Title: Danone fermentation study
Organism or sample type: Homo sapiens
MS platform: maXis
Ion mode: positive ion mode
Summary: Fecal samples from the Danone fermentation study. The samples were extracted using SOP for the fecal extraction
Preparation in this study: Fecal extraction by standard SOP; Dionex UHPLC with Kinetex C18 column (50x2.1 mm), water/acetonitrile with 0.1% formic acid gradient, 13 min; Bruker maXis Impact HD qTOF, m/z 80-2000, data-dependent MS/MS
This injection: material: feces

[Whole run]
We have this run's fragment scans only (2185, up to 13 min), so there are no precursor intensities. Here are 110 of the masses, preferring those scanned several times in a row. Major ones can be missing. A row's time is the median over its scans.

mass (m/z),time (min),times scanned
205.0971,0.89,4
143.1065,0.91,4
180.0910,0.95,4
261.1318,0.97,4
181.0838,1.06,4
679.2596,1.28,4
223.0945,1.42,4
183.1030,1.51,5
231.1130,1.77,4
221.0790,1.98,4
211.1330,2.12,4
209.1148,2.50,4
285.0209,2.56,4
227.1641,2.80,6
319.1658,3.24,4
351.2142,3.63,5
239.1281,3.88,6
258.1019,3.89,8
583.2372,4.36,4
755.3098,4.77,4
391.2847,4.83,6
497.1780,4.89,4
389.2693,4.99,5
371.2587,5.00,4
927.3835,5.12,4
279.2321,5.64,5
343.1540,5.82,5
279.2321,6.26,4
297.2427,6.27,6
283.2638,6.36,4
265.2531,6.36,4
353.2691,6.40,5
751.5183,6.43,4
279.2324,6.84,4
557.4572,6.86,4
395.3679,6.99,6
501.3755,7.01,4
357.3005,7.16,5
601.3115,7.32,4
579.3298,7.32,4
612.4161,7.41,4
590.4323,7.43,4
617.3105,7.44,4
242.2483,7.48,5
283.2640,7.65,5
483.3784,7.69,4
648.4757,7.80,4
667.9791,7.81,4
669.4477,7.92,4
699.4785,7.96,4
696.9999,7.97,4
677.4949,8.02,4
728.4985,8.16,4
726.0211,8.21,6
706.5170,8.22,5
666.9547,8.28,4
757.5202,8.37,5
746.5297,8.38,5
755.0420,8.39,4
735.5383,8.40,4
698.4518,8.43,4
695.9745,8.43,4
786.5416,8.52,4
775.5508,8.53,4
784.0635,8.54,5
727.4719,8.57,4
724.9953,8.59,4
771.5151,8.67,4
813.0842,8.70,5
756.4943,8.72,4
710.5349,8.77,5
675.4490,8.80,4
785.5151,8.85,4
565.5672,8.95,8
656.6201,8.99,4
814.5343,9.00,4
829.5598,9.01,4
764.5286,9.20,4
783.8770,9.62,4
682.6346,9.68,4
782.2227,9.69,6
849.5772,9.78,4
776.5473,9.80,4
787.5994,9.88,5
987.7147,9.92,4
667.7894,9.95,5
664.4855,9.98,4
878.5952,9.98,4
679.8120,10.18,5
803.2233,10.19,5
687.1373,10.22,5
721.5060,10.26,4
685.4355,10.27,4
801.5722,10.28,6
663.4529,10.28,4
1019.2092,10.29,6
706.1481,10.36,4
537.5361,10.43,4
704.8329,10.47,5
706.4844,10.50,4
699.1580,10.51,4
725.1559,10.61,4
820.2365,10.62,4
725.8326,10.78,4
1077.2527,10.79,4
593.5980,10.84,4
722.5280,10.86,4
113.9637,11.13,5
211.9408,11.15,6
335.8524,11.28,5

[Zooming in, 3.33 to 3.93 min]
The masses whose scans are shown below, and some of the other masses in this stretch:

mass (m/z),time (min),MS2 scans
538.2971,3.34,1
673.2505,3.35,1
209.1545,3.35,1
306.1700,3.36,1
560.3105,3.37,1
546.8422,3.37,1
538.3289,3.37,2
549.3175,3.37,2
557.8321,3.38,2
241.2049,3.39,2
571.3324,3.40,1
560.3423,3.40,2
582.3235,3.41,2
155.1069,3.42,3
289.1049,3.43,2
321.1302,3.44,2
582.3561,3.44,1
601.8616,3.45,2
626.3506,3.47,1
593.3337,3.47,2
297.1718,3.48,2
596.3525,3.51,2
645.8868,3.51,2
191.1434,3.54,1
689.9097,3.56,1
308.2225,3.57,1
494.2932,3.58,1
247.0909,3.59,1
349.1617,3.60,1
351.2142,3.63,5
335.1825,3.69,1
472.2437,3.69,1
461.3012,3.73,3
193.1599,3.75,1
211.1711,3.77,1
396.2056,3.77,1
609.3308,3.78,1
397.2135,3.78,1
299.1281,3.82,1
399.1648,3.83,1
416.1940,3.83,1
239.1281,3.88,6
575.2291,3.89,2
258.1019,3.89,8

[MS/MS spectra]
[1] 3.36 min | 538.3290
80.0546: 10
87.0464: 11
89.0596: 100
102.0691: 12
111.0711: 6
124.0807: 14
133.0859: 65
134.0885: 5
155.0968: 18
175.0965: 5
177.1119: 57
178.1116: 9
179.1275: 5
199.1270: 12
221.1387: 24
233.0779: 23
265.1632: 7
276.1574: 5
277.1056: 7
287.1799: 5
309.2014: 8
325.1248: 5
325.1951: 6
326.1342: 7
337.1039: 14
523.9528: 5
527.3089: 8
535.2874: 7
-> Low-mass fragments fit 133.0859 C6H13O3+, 89.0596 C4H9O2+. Commonly read as 133.0859 (polyethylene glycol unit), 89.0596 (polyethylene glycol unit), though other structures fit. Formula: undetermined. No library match.

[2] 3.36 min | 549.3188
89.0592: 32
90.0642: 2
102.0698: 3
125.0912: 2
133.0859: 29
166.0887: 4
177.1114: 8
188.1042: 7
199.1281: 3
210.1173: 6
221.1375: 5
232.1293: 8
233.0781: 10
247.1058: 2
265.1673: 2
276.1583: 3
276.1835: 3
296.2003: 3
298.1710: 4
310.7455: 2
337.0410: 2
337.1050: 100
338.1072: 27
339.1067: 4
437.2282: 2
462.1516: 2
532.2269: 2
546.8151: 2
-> Low-mass fragments fit 133.0859 C6H13O3+, 89.0592 C4H9O2+. Commonly read as 133.0859 (polyethylene glycol unit), 89.0592 (polyethylene glycol unit), though other structures fit. Formula: undetermined. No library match.

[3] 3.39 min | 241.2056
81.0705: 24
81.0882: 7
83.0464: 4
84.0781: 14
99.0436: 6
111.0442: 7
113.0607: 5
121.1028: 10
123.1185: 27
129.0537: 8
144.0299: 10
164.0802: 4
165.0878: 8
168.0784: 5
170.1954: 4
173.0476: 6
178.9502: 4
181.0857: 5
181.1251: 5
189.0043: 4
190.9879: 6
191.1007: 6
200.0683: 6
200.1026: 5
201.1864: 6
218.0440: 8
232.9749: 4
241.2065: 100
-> Formula: undetermined. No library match.

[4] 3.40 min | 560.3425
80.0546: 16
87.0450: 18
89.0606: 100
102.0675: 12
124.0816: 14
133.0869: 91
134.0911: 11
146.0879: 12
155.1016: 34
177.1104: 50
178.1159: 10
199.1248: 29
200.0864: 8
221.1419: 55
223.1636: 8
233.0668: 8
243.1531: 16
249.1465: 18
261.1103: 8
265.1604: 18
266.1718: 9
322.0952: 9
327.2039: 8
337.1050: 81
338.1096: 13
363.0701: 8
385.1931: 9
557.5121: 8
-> Best ion formula, uncertain: C28H50NO10+. This scan alone may not settle the call.

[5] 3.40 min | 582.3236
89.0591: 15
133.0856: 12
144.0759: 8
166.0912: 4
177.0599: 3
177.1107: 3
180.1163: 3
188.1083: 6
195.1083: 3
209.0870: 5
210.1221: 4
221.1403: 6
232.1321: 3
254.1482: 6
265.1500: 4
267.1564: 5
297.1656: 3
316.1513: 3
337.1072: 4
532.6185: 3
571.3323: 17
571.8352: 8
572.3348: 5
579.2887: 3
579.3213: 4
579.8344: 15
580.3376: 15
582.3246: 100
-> Best ion formula, uncertain: C28H49NNaO10+. This ion alone may not settle the call.

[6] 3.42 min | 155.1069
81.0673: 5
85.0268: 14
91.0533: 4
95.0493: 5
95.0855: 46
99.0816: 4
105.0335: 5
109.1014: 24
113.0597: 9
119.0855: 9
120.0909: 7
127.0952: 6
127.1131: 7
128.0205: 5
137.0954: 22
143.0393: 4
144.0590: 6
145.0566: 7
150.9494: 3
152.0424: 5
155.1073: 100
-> C9H15O2+; most likely C9H14O2 as [M+H]+. No structure assigned. Estimated probability 0.92. Likely class: Lactones. This scan alone may not settle the call.
Peaks: 155.1073 precursor | 137.0954 C9H13O+ (H2O lost) | 119.0855 C9H11+ (2 H2O lost) | 113.0597 C6H9O2+ (C3H6 lost) | 109.1014 C8H13+ (CH2O2 lost) | 95.0855 C7H11+ (C2H4O2 lost) | 95.0493 C6H7O+ (C3H8O lost) | 91.0533 C7H7+
Chance of each structure for C9H14O2 [M+H]+: 30% Octahydrocoumarin, trans-(-)-, O=C1CCC2CCCCC2O1 | 16% 5-pent-1-enyloxolan-2-one, CCCC=CC1CCC(=O)O1 | 4% 5-(3-methylbut-1-enyl)oxolan-2-one, CC(C)C=CC1CCC(=O)O1 | 3% 5-(2,2-dimethylcyclopropyl)oxolan-2-one, CC1(C)CC1C1CCC(=O)O1 | 47% none of these

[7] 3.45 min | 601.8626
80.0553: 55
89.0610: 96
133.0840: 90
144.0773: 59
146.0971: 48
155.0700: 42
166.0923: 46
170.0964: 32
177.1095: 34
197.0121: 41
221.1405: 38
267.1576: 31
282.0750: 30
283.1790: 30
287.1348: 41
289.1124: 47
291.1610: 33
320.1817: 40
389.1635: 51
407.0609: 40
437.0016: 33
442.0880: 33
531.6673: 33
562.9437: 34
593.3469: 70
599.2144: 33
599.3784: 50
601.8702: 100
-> Low-mass fragments fit 170.0964 C12H12N+, 155.0700 C8H11O3+. Formula: undetermined. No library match.

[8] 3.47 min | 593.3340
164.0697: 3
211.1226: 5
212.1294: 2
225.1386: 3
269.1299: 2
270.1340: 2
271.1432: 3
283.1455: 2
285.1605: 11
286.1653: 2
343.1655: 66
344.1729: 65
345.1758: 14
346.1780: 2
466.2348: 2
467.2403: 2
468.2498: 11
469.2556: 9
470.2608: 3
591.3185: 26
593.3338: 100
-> C33H45N4O6+; most likely C33H44N4O6 as [M+H]+. No structure assigned. Estimated probability 0.86. Likely class: Tetrapyrroles and derivatives.
Peaks: 593.3338 precursor | 469.2556 C26H35N3O5+• | 468.2498 C26H34N3O5+ | 344.1729 C19H24N2O4+• | 343.1655 C19H23N2O4+ | 285.1605 C17H21N2O2+ | 271.1432 C16H19N2O2+ | 225.1386 C15H17N2+ | 211.1226 C14H15N2+
Chance of each structure for C33H44N4O6 [M+H]+: 12% CCC1=C(C)C(=O)NC1CC1=NC(=Cc2[nH]c(CC3NC(=O)C(CC)C3C)c(C)c2CCC(=O)O)C(CCC(=O)O)=C1C (in silico) | 4% CCC=C(C)C(Cc1[nH]c(C=C2N=C(CC3NC(=O)C(C)=C3CC)C(C)=C2CCC(=O)O)c(CCC(=O)O)c1C)NC=O | 84% none of these

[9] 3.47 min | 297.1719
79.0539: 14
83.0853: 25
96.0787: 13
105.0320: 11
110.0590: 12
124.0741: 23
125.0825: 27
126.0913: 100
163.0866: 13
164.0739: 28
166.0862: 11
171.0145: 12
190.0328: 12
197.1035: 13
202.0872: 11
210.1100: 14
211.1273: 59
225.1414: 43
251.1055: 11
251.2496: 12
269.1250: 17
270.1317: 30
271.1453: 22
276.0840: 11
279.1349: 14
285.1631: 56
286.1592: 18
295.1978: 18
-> Low-mass fragments fit 126.0913 C7H12NO+, 125.0825 C5H9N4+, 83.0853 C6H11+, 79.0539 C6H7+. Formula: undetermined. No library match.

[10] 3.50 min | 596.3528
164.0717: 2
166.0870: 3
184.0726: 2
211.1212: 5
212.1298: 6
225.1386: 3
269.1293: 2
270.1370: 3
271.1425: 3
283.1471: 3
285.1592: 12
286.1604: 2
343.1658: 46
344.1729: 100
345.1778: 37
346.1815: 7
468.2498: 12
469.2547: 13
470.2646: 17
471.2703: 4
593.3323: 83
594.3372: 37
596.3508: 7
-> Best ion formula, uncertain: C33H47N4O6+. What was isolated is the M+1 isotope of that ion. Estimated probability 0.57.

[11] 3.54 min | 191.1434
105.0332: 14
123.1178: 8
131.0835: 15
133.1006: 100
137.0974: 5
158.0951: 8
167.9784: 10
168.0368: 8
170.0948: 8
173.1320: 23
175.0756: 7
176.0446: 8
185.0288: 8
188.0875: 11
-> Ion formula C13H19O+; adduct and structure open. Estimated probability 0.96.
Peaks: 173.1320 C13H17+ (H2O lost) | 133.1006 C10H13+ (C3H6O lost) | 123.1178 C9H15+ (C4H4O lost) | 105.0332 C7H5O+ (C6H14 lost)
Chance of each structure for C13H18O [M+H]+: 8% 4-(2,4,4-trimethylcyclohexa-1,5-dien-1-yl)but-3-en-2-one, CC(=O)C=CC1=C(C)CC(C)(C)C=C1 | 4% 3-(4-Isopropylphenyl)isobutyraldehyde, CC(C=O)Cc1ccc(C(C)C)cc1 | 3% 4-(2,6,6-trimethylcyclohexa-2,4-dien-1-yl)but-3-en-2-one, CC(=O)C=CC1C(C)=CC=CC1(C)C | 85% none of these

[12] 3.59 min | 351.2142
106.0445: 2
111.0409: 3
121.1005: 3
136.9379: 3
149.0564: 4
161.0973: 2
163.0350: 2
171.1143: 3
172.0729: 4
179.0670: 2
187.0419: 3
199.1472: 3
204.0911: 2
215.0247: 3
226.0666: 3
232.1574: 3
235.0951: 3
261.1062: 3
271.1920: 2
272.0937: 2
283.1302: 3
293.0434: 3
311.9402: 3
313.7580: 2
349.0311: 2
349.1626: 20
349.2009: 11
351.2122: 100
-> Best ion formula, uncertain: C18H32NaO5+. This scan alone may not settle the call.

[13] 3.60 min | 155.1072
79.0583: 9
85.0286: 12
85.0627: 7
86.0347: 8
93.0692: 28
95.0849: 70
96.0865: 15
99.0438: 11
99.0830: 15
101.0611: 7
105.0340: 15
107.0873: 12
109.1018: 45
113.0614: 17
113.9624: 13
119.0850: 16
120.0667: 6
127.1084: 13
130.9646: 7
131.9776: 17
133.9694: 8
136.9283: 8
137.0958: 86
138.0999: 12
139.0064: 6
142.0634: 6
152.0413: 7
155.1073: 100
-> C9H15O2+; most likely C9H14O2 as [M+H]+. No structure assigned. This scan alone may not settle the call. Estimated probability 0.85.
Peaks: 155.1073 precursor | 137.0958 C9H13O+ (H2O lost) | 119.0850 C9H11+ (2 H2O lost) | 109.1018 C8H13+ (CH2O2 lost) | 99.0438 C5H7O2+ (C4H8 lost) | 95.0849 C7H11+ (C2H4O2 lost) | 93.0692 C7H9+ (C2H6O2 lost) | 85.0286 C4H5O2+ (C5H10 lost)
Chance of each structure for C9H14O2 [M+H]+: 13% 5-pent-1-enyloxolan-2-one, CCCC=CC1CCC(=O)O1 | 4% 5-(3-methylbut-1-enyl)oxolan-2-one, CC(C)C=CC1CCC(=O)O1 | 83% none of these

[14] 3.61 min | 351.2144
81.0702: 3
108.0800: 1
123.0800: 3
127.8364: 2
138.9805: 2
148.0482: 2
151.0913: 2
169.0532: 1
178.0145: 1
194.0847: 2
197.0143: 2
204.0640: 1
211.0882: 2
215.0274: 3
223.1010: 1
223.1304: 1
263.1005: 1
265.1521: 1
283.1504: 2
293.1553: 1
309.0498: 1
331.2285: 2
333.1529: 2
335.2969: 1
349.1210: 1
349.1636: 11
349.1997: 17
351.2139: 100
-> Best ion formula, uncertain: C18H32NaO5+. This scan alone may not settle the call.

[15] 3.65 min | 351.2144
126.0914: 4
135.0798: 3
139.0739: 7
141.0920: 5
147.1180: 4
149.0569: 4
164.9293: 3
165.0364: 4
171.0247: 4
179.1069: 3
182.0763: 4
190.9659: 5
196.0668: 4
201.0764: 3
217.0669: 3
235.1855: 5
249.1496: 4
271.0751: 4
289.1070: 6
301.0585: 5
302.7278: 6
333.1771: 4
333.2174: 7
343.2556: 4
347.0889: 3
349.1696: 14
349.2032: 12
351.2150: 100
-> Best ion formula, uncertain: C18H32NaO5+. This scan alone may not settle the call.

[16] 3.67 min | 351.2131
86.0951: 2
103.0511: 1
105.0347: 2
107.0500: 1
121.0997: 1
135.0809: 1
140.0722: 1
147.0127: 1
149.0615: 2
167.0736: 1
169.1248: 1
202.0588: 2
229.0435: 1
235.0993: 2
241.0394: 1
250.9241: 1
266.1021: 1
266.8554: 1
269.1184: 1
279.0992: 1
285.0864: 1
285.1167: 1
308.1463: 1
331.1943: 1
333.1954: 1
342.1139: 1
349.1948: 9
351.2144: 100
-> Low-mass fragments fit 135.0809 C9H11O+. Formula: undetermined. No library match.

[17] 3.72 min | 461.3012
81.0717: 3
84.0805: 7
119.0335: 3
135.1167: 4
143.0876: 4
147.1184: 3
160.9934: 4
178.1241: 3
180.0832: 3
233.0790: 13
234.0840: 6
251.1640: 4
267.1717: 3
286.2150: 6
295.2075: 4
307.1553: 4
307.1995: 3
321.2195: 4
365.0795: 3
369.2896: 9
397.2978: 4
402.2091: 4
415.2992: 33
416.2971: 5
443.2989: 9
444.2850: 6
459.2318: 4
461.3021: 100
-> Best ion formula, uncertain: C26H41N2O5+.

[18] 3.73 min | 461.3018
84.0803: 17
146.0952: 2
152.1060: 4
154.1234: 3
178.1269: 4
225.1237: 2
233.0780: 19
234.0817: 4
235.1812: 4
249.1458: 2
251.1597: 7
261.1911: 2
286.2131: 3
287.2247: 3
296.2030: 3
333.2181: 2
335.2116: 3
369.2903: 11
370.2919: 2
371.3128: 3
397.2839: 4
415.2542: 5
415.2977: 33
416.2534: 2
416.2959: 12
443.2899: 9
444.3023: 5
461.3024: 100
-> Best ion formula, uncertain: C26H41N2O5+.

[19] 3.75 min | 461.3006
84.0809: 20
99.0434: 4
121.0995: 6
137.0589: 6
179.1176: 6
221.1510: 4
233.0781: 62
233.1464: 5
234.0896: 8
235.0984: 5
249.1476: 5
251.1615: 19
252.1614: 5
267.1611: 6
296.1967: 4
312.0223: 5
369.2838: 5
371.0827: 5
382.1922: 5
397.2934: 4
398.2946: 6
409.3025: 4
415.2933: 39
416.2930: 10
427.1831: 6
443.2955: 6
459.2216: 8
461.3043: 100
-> Precursor loses CH2O2 to 415.2933. Low-mass fragments fit 84.0809 C5H10N+. Commonly read as 84.0809 (lysine or pipecolate immonium), though other structures fit. Formula: undetermined. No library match.

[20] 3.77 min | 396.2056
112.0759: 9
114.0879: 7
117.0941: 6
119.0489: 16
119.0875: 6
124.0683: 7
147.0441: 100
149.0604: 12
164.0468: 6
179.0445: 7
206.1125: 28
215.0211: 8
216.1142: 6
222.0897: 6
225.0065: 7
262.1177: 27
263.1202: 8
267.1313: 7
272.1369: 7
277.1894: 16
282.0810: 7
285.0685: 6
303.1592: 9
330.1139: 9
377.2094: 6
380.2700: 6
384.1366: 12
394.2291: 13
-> Low-mass fragments fit 112.0759 C6H10NO+. Formula: undetermined. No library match.

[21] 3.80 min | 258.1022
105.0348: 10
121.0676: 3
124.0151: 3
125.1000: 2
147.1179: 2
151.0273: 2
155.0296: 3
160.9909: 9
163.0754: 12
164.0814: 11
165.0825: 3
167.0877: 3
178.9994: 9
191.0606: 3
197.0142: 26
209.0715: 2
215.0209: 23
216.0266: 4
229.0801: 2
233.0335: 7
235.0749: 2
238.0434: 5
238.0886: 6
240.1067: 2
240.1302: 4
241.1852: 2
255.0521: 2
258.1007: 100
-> Likely calcium adduct ion: CaC10H20NO4+. Estimated probability 0.52.

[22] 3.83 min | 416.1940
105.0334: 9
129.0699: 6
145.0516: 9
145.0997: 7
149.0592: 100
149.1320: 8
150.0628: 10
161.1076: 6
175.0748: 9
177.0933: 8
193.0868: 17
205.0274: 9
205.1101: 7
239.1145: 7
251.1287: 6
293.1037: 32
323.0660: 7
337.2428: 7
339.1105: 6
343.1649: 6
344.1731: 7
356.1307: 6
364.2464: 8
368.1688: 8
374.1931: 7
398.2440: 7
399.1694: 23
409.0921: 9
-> Best ion formula, uncertain: C20H26N5O5+. This scan alone may not settle the call. Estimated probability 0.83.
Peaks: 343.1649 C19H23N2O4+ (CH3N3O lost) | 293.1037 C18H15NO3+• | 251.1287 C15H15N4+ | 239.1145 C10H15N4O3+ | 193.0868 C11H13O3+ | 175.0748 C11H11O2+ | 161.1076 C10H13N2+ | 149.1320 C11H17+ | 149.0592 C9H9O2+ | 145.0516 C7H5N4+ | 129.0699 C10H9+ | 105.0334 C7H5O+

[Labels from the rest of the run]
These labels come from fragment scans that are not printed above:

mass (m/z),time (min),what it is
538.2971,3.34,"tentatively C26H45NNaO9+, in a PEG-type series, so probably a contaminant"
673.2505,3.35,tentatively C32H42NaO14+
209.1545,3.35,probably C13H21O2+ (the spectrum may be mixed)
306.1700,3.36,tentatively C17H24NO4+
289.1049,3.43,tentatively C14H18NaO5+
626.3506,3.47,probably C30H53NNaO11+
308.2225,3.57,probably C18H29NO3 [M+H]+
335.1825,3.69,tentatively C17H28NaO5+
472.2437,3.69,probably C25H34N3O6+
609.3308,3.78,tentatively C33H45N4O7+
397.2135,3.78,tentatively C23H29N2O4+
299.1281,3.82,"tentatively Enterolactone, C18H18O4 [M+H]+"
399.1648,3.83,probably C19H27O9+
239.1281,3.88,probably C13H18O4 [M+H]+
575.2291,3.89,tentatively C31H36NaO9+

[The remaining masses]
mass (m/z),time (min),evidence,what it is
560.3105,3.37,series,"likely an ethoxylated polymer, one of a series 44.026 Da apart in neutral mass"
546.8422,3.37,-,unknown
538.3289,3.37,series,"likely an ethoxylated polymer, one of a series 44.026 Da apart in neutral mass"
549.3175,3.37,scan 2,unknown
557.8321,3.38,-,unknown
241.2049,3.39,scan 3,unknown
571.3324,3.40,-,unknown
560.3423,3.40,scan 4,"tentatively C28H50NO10+, in a PEG-type series, so probably a contaminant"
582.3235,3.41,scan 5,"tentatively C28H49NNaO10+, in a PEG-type series, so probably a contaminant"
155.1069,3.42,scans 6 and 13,probably C9H14O2 [M+H]+
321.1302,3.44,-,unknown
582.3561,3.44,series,"likely an ethoxylated polymer, one of a series 44.026 Da apart in neutral mass"
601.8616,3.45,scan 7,unknown
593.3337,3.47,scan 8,probably C33H44N4O6 [M+H]+
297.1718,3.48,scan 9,unknown
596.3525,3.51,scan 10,perhaps an isotope peak of C33H47N4O6+
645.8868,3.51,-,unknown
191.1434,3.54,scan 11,C13H19O+
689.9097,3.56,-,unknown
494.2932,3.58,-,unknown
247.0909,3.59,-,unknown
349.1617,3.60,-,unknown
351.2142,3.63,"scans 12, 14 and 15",tentatively C18H32NaO5+
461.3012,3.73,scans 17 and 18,tentatively C26H41N2O5+
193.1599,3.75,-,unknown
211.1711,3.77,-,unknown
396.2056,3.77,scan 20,unknown
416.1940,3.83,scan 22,tentatively C20H26N5O5+
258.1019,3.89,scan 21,probably a calcium adduct ion